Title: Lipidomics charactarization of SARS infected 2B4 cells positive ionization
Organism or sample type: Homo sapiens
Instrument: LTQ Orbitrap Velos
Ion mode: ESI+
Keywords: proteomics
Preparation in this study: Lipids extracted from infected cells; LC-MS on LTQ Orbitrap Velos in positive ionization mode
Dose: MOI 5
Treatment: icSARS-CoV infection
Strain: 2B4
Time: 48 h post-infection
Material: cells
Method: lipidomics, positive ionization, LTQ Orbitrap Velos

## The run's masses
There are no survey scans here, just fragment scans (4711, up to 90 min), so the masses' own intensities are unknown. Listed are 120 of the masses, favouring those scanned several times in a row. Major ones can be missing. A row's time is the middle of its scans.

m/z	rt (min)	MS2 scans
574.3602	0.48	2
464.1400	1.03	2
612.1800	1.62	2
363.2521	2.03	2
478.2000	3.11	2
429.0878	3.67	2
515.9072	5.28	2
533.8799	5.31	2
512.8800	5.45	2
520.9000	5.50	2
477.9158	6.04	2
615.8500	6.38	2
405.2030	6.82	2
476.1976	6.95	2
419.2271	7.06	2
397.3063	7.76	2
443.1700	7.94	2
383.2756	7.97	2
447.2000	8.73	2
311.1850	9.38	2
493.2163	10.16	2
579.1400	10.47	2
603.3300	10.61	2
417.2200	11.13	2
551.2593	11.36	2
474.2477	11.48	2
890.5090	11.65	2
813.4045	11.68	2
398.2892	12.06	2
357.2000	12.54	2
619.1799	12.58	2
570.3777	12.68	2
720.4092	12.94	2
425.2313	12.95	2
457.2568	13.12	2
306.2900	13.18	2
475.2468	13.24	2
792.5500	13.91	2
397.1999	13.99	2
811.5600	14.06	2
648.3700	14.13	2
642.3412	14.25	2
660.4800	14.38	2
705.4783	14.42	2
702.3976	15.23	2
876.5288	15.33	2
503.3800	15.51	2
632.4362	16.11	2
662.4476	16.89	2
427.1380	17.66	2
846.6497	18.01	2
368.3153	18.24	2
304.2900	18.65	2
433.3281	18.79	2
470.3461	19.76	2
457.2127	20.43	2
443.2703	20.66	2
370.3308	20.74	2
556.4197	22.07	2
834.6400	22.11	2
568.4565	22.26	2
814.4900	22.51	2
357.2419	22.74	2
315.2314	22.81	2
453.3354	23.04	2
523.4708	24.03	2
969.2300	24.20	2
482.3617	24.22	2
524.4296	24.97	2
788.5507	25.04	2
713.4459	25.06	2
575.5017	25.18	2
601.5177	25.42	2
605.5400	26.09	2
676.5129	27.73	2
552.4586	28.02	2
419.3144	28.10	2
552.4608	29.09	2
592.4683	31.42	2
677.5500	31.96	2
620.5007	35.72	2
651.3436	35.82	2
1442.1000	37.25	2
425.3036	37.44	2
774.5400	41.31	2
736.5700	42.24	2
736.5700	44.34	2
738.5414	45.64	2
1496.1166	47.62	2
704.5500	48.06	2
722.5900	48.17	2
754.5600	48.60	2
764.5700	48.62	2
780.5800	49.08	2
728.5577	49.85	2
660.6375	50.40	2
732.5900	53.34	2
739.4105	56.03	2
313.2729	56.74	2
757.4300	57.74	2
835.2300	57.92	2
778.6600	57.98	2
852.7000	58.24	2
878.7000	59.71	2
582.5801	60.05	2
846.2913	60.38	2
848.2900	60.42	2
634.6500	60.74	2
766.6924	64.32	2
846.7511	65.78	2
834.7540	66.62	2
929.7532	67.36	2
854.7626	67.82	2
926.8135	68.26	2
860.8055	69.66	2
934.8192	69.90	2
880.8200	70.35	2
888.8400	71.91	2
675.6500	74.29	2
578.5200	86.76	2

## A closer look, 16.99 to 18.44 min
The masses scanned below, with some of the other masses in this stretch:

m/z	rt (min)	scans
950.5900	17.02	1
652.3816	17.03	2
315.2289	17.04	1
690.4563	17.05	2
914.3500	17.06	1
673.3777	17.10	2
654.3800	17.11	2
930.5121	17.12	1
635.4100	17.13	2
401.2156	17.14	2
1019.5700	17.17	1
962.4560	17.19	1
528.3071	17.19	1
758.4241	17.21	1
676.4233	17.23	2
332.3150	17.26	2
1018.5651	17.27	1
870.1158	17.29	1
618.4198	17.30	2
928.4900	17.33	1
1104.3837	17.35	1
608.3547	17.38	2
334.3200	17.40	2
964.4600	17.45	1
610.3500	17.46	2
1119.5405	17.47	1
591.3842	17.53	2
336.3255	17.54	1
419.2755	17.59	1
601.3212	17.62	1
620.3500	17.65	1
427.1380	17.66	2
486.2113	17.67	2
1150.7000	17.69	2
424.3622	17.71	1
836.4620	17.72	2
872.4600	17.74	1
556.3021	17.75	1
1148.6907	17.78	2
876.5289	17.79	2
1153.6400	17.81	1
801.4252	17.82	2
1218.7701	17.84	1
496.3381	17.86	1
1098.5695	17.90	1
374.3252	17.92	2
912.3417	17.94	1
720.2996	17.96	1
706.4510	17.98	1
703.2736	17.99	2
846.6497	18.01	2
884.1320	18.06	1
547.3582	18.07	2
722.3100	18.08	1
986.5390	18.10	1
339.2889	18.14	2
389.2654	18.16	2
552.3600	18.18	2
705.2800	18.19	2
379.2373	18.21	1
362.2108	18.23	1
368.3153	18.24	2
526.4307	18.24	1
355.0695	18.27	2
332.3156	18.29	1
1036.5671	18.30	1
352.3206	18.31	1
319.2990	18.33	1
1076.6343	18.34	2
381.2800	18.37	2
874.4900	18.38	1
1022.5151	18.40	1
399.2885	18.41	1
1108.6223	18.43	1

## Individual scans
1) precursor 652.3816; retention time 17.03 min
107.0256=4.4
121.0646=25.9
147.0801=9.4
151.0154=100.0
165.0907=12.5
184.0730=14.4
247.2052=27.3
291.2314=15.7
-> Tentative formulas, best first: C31H59NO11P+ 0.58. Assuming C31H59NO11P+: fragment formulas: 291.2314 C19H31O2+, 247.2052 C17H27O+, 184.0730 C5H15NO4P+, 165.0907 C10H13O2+, 151.0154 C4H8O4P+, 147.0801 C10H11O+, 121.0646 C8H9O+.

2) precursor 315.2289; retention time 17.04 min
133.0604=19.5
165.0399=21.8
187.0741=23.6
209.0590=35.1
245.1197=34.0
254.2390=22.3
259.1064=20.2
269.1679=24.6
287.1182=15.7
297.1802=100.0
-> Best ion formula, uncertain: C19H32NaO2+. This scan alone may not settle the call. Much of the strong signal is not assigned to this ion.

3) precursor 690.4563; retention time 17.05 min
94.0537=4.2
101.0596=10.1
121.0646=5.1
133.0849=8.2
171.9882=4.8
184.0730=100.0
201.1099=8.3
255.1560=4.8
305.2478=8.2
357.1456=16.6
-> By mass alone: 121.0646 C8H9O+, 101.0596 C5H9O2+.

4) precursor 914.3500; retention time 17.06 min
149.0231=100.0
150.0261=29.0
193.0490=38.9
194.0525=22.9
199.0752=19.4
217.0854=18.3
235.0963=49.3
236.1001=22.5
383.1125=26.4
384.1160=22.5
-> Best ion formula, uncertain: C49H54NO16+. The selected precursor is its M+2 isotope peak.

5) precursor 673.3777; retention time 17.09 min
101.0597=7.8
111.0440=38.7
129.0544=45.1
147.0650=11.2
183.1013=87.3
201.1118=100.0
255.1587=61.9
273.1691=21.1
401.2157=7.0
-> Ion C34H57O13+, likely [M+H]+ of C34H56O13; structure open.
Peak formulas, by exact mass: m/z 101.0597 C5H9O2+; m/z 111.0440 C6H7O2+; m/z 129.0544 C6H9O3+; m/z 147.0650 C6H11O4+; m/z 183.1013 C10H15O3+; m/z 201.1118 C10H17O4+; m/z 255.1587 C14H23O4+; m/z 273.1691 C14H25O5+; m/z 401.2157 C20H33O8+

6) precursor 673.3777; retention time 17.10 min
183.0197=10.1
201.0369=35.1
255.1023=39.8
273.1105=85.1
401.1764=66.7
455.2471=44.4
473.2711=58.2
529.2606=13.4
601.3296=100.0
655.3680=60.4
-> Best ion formula, uncertain: C34H57O13+. This scan alone may not settle the call.

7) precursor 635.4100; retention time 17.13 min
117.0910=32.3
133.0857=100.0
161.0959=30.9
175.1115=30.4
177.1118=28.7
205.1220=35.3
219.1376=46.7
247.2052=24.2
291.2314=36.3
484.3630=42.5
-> Tentative formulas, best first: C31H59N2O11+ 0.34. By mass alone: 133.0857 C6H13O3+, 117.0910 C6H13O2+. Possible markers: 133.0857 (polyethylene glycol unit).

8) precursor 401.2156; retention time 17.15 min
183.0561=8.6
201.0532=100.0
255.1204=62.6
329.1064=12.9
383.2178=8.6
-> Composition C20H33O8+; not identified further. This scan alone may not settle the call.

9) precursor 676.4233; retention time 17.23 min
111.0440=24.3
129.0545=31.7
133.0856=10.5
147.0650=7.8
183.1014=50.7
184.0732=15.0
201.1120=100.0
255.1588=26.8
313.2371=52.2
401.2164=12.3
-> Tentative formulas, best first: C34H62NO12+ 0.23. By mass alone: 133.0856 C6H13O3+, 129.0545 C6H9O3+, 111.0440 C6H7O2+.

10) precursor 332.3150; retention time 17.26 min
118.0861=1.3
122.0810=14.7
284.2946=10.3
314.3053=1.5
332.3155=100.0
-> Best ion formula, uncertain: C19H42NO3+.
Peak formulas, by exact mass: m/z 118.0861 C5H12NO2+; m/z 122.0810 C4H12NO3+; m/z 284.2946 C18H38NO+; m/z 314.3053 C19H40NO2+; m/z 332.3155 C19H42NO3+ (precursor)

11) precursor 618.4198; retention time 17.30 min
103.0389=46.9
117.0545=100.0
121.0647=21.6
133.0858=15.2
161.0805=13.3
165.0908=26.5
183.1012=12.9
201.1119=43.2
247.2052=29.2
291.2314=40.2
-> Tentatively CCCCCCCCCc1ccc(OCCOCCOCCOCCOCCOCCOCCOCC(=O)OC)cc1 or a related isomer (C32H56O10, [M+NH4]+).
Peak formulas, by exact mass: m/z 103.0389 C4H7O3+; m/z 117.0545 C5H9O3+; m/z 121.0647 C8H9O+; m/z 133.0858 C6H13O3+; m/z 161.0805 C7H13O4+; m/z 165.0908 C10H13O2+; m/z 183.1012 C10H15O3+; m/z 201.1119 C10H17O4+; m/z 247.2052 C17H27O+; m/z 291.2314 C19H31O2+
Ranked candidates for C32H56O10 [M+NH4]+: CCCCCCCCCc1ccc(OCCOCCOCCOCCOCCOCCOCCOCC(=O)OC)cc1, p=35%; CCCCCCCCCc1ccc(OCCOCCOCCOCCOCCOCCOCCOCCC(=O)O)cc1, p=23%; none of these, p=42%

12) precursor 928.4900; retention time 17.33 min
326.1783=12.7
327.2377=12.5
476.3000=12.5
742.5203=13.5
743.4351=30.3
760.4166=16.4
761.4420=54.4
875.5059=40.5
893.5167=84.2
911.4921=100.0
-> Best ion formula, uncertain: C57H68NO10+. The selected precursor is its M+2 isotope peak.

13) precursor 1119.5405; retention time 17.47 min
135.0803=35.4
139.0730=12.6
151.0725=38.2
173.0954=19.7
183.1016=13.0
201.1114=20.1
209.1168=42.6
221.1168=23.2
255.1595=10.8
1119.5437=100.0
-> By mass alone: 135.0803 C9H11O+.

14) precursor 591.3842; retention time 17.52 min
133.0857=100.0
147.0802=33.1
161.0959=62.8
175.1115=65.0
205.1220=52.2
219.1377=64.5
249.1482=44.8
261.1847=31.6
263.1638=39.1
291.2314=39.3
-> Tentative formulas, best first: C29H55N2O10+ 0.48. By mass alone: 133.0857 C6H13O3+. Possible markers: 133.0857 (polyethylene glycol unit).

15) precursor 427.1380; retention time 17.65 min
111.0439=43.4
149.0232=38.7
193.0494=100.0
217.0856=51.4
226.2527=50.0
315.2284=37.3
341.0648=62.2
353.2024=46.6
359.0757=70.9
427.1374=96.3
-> Best ion formula, uncertain: C23H23O8+.
Peak formulas, by exact mass: m/z 111.0439 C6H7O2+; m/z 149.0232 C8H5O3+; m/z 193.0494 C10H9O4+; m/z 217.0856 C13H13O3+; m/z 341.0648 C18H13O7+; m/z 359.0757 C18H15O8+; m/z 427.1374 C23H23O8+ (precursor)
Ranked candidates for C23H22O8 [M+H]+: C=C(C)CCOc1cc(O)c2c(=O)c(OC)c(-c3ccc4c(c3)OCO4)oc2c1OC, p=22%; none of these, p=78%

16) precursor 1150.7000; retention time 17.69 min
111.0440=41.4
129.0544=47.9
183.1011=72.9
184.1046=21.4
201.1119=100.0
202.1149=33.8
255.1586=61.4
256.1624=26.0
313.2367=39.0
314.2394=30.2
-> By mass alone: 129.0544 C6H9O3+, 111.0440 C6H7O2+.

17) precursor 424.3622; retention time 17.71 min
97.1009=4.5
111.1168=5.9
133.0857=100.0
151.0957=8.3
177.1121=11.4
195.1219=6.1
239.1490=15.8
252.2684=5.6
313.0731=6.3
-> [M+NH4]+ of C22H46O6; probably Laureth-5, CCCCCCCCCCCCOCCOCCOCCOCCOCCO or a near isomer. Class: Organooxygen compounds.
Peak formulas, by exact mass: m/z 97.1009 C7H13+; m/z 111.1168 C8H15+; m/z 151.0957 C6H15O4+; m/z 195.1219 C8H19O5+; m/z 239.1490 C10H23O6+

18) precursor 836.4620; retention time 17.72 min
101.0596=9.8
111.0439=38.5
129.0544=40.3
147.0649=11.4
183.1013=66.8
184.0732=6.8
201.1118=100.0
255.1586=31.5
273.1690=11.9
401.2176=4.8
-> Ion C40H70NO17+, likely [M+NH4]+ of C40H66O17; structure open.
Peak formulas, by exact mass: m/z 101.0596 C5H9O2+; m/z 111.0439 C6H7O2+; m/z 129.0544 C6H9O3+; m/z 147.0649 C6H11O4+; m/z 183.1013 C10H15O3+; m/z 201.1118 C10H17O4+; m/z 255.1586 C14H23O4+; m/z 273.1690 C14H25O5+; m/z 401.2176 C20H33O8+
Ranked candidates for C40H66O17 [M+NH4]+: O=C(O)CCCCC(=O)OCCCCOC(=O)CCCCC(=O)OCCCCOC(=O)CCCCC(=O)OCCCCOC(=O)CCCCC(=O)OCCCCO (in silico), p=20%; none of these, p=80%

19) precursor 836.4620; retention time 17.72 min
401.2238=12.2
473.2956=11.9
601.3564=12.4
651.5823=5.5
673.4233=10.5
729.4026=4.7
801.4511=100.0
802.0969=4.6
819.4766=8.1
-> Best ion formula, uncertain: C40H70NO17+. This scan alone may not settle the call.
Peak formulas, by exact mass: m/z 473.2956 C21H45O11+; m/z 601.3564 C31H53O11+; m/z 729.4026 C37H61O14+; m/z 801.4511 C40H67NO15+•

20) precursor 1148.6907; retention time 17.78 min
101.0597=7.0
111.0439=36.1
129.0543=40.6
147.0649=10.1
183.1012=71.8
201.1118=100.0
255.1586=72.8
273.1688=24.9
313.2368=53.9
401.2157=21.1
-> By mass alone: 129.0543 C6H9O3+, 111.0439 C6H7O2+, 101.0597 C5H9O2+.

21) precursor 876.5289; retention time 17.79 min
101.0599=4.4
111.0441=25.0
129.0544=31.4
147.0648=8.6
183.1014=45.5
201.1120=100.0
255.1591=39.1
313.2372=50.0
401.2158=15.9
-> By mass alone: 129.0544 C6H9O3+, 111.0441 C6H7O2+.

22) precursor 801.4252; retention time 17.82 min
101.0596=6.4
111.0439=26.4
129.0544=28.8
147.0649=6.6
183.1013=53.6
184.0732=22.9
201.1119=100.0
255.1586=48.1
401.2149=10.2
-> Best ion formula, uncertain: C40H65O16+.
Peak formulas, by exact mass: m/z 101.0596 C5H9O2+; m/z 111.0439 C6H7O2+; m/z 129.0544 C6H9O3+; m/z 147.0649 C6H11O4+; m/z 183.1013 C10H15O3+; m/z 201.1119 C10H17O4+; m/z 255.1586 C14H23O4+; m/z 401.2149 C20H33O8+
Ranked candidates: (AA-BD)2 cylic, O=C1CCCCC(=O)OCCCCOC(=O)CCCCC(=O)OCCCCO1 as [2M+H]+, p=17%; O=C1CCCCC(=O)OCCCCOC(=O)CCCCC(=O)OCCCCOC(=O)CCCCC(=O)OCCCCOC(=O)CCCCC(=O)OCCCCO1 as [M+H]+, p=11%; CC1COC(=O)CCCCC(=O)OCC(C)COC(=O)CCCCC(=O)OC1 as [2M+H]+ (in silico), p=3%; CC1OC(=O)CCCCC(=O)OC(C)C(C)OC(=O)CCCCC(=O)OC1C as [2M+H]+ (in silico), p=3%; none of these, p=66%

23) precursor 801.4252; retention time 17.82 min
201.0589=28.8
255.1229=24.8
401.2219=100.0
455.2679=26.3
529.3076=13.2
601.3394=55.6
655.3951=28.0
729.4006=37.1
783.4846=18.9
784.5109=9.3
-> Best ion formula, uncertain: C40H65O16+. This scan alone may not settle the call.

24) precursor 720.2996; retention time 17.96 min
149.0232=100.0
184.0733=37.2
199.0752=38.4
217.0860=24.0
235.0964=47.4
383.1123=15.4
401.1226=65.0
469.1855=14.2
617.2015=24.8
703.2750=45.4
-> Tentative formulas, best first: C39H46NO12+ 0.71; C31H50N3O14S+ 0.19. Top candidate: [M+NH4]+ of C39H42O12. Assuming C39H46NO12+: assigned ions: 703.2750 C39H43O12+, 617.2015 C34H33O11+, 469.1855 C26H29O8+, 401.1226 C21H21O8+, 383.1123 C21H19O7+, 235.0964 C13H15O4+, 217.0860 C13H13O3+, 199.0752 C13H11O2+, 149.0232 C8H5O3+. Mass differences fit NH3 to 703.2750.

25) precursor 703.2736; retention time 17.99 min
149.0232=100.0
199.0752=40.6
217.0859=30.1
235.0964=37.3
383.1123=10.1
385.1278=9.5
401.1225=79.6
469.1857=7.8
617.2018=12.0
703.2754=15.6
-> Tentative formulas, best first: C39H43O12+ 0.59. Top candidate: [M+H]+ of C39H42O12. Assuming C39H43O12+: fragments: 617.2018 C34H33O11+, 469.1857 C26H29O8+, 401.1225 C21H21O8+, 385.1278 C21H21O7+, 383.1123 C21H19O7+, 235.0964 C13H15O4+, 217.0859 C13H13O3+, 199.0752 C13H11O2+, 149.0232 C8H5O3+.

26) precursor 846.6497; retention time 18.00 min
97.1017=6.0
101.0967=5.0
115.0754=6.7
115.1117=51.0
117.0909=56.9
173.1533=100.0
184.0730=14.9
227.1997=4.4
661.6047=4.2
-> Ion C43H92NO14+, likely [M+NH4]+ of C43H88O14; structure open. Class: Organooxygen compounds.
Peak formulas, by exact mass: m/z 97.1017 C7H13+; m/z 101.0967 C6H13O+; m/z 115.0754 C6H11O2+; m/z 115.1117 C7H15O+; m/z 117.0909 C6H13O2+; m/z 173.1533 C10H21O2+; m/z 227.1997 C14H27O2+
Ranked candidates for C43H88O14 [M+NH4]+: CCCCOCC(C)OCC(C)OCC(C)OCC(C)OCC(C)OCC(C)OCC(C)OCC(C)OCC(C)OCC(C)OCC(C)OCC(C)OCC(C)O (in silico), p=17%; CCCCOC(C)COC(C)COC(C)COC(C)COC(C)COC(C)COC(C)COC(C)COC(C)COC(C)COC(C)COC(C)COC(C)CO, p=9%; none of these, p=74%

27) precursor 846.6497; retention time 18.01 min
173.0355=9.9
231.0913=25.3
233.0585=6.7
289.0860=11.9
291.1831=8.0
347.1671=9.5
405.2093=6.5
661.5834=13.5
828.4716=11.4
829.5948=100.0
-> Best ion formula, uncertain: C43H92NO14+. This scan alone may not settle the call. Much of the strong signal is not assigned to this ion.

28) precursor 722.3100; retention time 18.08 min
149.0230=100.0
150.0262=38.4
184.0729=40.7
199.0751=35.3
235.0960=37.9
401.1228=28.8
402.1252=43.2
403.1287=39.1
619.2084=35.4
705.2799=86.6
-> Tentative formulas, best first: C38H48N3O9S+ 0.17.

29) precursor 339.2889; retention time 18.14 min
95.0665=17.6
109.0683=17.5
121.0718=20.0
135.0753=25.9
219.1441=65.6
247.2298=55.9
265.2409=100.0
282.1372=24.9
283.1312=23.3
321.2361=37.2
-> Composition C21H39O3+; not identified further. This scan alone may not settle the call. Much of the strong signal is not assigned to this ion.

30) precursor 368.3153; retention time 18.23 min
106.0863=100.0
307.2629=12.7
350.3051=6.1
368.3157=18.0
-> Tentatively the lipid FA 18:2 amide of diethanolamine (C22H41NO3, [M+H]+).
Peak formulas, by exact mass: m/z 106.0863 C4H12NO2+; m/z 307.2629 C20H35O2+; m/z 350.3051 C22H40NO2+; m/z 368.3157 C22H42NO3+ (precursor)

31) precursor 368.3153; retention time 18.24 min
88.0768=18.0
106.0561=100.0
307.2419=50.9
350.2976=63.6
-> Composition C22H42NO3+; not identified further. This scan alone may not settle the call. Much of the strong signal is not assigned to this ion.

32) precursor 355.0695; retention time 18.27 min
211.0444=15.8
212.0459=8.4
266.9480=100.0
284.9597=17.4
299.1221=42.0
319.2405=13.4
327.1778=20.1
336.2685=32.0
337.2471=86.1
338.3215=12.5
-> Reads as siloxane background ion. This scan alone may not settle the call.

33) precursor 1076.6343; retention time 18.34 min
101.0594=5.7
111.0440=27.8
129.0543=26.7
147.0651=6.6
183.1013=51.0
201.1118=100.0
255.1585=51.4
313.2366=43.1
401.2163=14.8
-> By mass alone: 147.0651 C6H11O4+, 129.0543 C6H9O3+, 111.0440 C6H7O2+, 101.0594 C5H9O2+.

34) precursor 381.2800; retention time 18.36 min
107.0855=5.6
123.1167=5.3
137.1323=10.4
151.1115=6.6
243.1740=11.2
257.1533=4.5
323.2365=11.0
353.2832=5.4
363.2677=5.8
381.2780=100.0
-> Best ion formula, uncertain: C26H37O2+.
Peak formulas, by exact mass: m/z 107.0855 C8H11+; m/z 123.1167 C9H15+; m/z 137.1323 C10H17+; m/z 151.1115 C10H15O+; m/z 243.1740 C17H23O+; m/z 257.1533 C17H21O2+; m/z 323.2365 C23H31O+; m/z 353.2832 C25H37O+; m/z 363.2677 C26H35O+; m/z 381.2780 C26H37O2+ (precursor)
Ranked candidates for C26H36O2 [M+H]+: CC1=CCC2C(C1)c1c(O)cc(C3CC4CCC3(C)C4(C)C)cc1OC2(C)C, p=10%; none of these, p=90%

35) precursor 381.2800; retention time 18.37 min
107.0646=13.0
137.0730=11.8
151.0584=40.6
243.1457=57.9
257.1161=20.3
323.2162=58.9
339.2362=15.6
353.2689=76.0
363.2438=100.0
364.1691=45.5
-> Best ion formula, uncertain: C26H37O2+. This scan alone may not settle the call. Much of the strong signal is not assigned to this ion.

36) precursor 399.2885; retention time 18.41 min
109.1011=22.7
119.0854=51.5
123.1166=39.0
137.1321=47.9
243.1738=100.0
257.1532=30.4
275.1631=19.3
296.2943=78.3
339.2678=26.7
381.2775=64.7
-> Ion C26H39O3+, likely [M+H]+ of C26H38O3; structure open.
Peak formulas, by exact mass: m/z 109.1011 C8H13+; m/z 119.0854 C9H11+; m/z 123.1166 C9H15+; m/z 137.1321 C10H17+; m/z 243.1738 C17H23O+; m/z 257.1532 C17H21O2+; m/z 275.1631 C17H23O3+; m/z 339.2678 C24H35O+; m/z 381.2775 C26H37O2+

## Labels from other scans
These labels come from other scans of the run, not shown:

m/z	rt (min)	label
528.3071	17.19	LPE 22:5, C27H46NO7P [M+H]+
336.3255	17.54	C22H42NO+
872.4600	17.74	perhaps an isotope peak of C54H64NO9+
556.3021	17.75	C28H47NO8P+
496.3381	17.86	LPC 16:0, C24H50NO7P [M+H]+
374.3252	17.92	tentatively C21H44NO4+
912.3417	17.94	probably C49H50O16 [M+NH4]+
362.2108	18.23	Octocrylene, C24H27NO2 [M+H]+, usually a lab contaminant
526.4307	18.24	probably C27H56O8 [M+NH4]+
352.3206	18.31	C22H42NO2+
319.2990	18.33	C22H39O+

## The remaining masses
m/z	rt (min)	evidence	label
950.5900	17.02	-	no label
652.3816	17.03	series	likely an ethoxylated polymer, in a series with steps of C2H4O
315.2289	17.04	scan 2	tentatively C19H32NaO2+ (the spectrum may be mixed)
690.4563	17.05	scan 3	no label
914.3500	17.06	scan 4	perhaps an isotope peak of C49H54NO16+
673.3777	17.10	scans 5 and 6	probably C34H56O13 [M+H]+
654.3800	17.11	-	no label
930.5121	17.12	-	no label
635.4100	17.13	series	likely an ethoxylated polymer, in a series with steps of C2H4O
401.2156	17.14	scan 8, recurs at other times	probably C20H33O8+ (perhaps background, or a peak's tail)
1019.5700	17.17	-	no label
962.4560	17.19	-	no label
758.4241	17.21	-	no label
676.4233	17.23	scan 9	no label
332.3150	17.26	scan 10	tentatively C19H42NO3+
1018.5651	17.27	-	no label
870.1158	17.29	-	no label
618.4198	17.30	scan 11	tentatively CCCCCCCCCc1ccc(OCCOCCOCCOCCOCCOCCOCCOCC(=O)OC)cc1 or an isomer, C32H56O10 [M+NH4]+, usually a lab contaminant
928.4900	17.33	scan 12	perhaps an isotope peak of C57H68NO10+
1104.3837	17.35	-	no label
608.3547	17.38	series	likely an ethoxylated polymer, in a series with steps of C2H4O
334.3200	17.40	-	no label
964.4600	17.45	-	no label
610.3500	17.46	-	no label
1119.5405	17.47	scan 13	no label
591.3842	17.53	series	likely an ethoxylated polymer, in a series with steps of C2H4O
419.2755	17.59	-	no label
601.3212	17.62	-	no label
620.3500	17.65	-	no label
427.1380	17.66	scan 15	tentatively C23H23O8+
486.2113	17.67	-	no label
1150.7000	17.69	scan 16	no label
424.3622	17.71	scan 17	likely Laureth-5 or an isomer, C22H46O6 [M+NH4]+, usually a lab contaminant
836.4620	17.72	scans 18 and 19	probably C40H66O17 [M+NH4]+
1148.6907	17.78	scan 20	no label
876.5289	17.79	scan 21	no label
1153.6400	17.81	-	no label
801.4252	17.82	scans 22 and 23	tentatively C40H65O16+
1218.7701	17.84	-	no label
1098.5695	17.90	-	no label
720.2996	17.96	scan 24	no label
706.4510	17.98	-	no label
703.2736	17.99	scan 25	no label
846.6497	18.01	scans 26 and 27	probably C43H88O14 [M+NH4]+
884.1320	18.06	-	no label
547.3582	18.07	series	likely an ethoxylated polymer, in a series with steps of C2H4O
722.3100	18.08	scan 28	no label
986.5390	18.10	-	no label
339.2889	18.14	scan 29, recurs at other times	probably C21H39O3+ (the spectrum may be mixed) (perhaps background, or a peak's tail)
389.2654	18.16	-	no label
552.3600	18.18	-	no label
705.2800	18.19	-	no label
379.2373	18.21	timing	probably [M+NH4]+ of the molecule that gives 362.2108 (Octocrylene), usually a lab contaminant
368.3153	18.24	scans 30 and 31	tentatively FA 18:2 amide of diethanolamine, C22H41NO3 [M+H]+, usually a lab contaminant
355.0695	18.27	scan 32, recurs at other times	probably a siloxane background ion (perhaps background, or a peak's tail)
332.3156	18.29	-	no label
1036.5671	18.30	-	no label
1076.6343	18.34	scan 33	no label
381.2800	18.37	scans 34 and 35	tentatively C26H37O2+
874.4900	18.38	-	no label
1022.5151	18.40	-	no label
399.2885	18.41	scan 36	probably C26H38O3 [M+H]+
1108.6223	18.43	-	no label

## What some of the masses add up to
- At 18.23 min, 2 masses probably come from one molecule, Octocrylene (C24H27NO2), usually a lab contaminant: 362.2108 [M+H]+ and 379.2373 [M+NH4]+.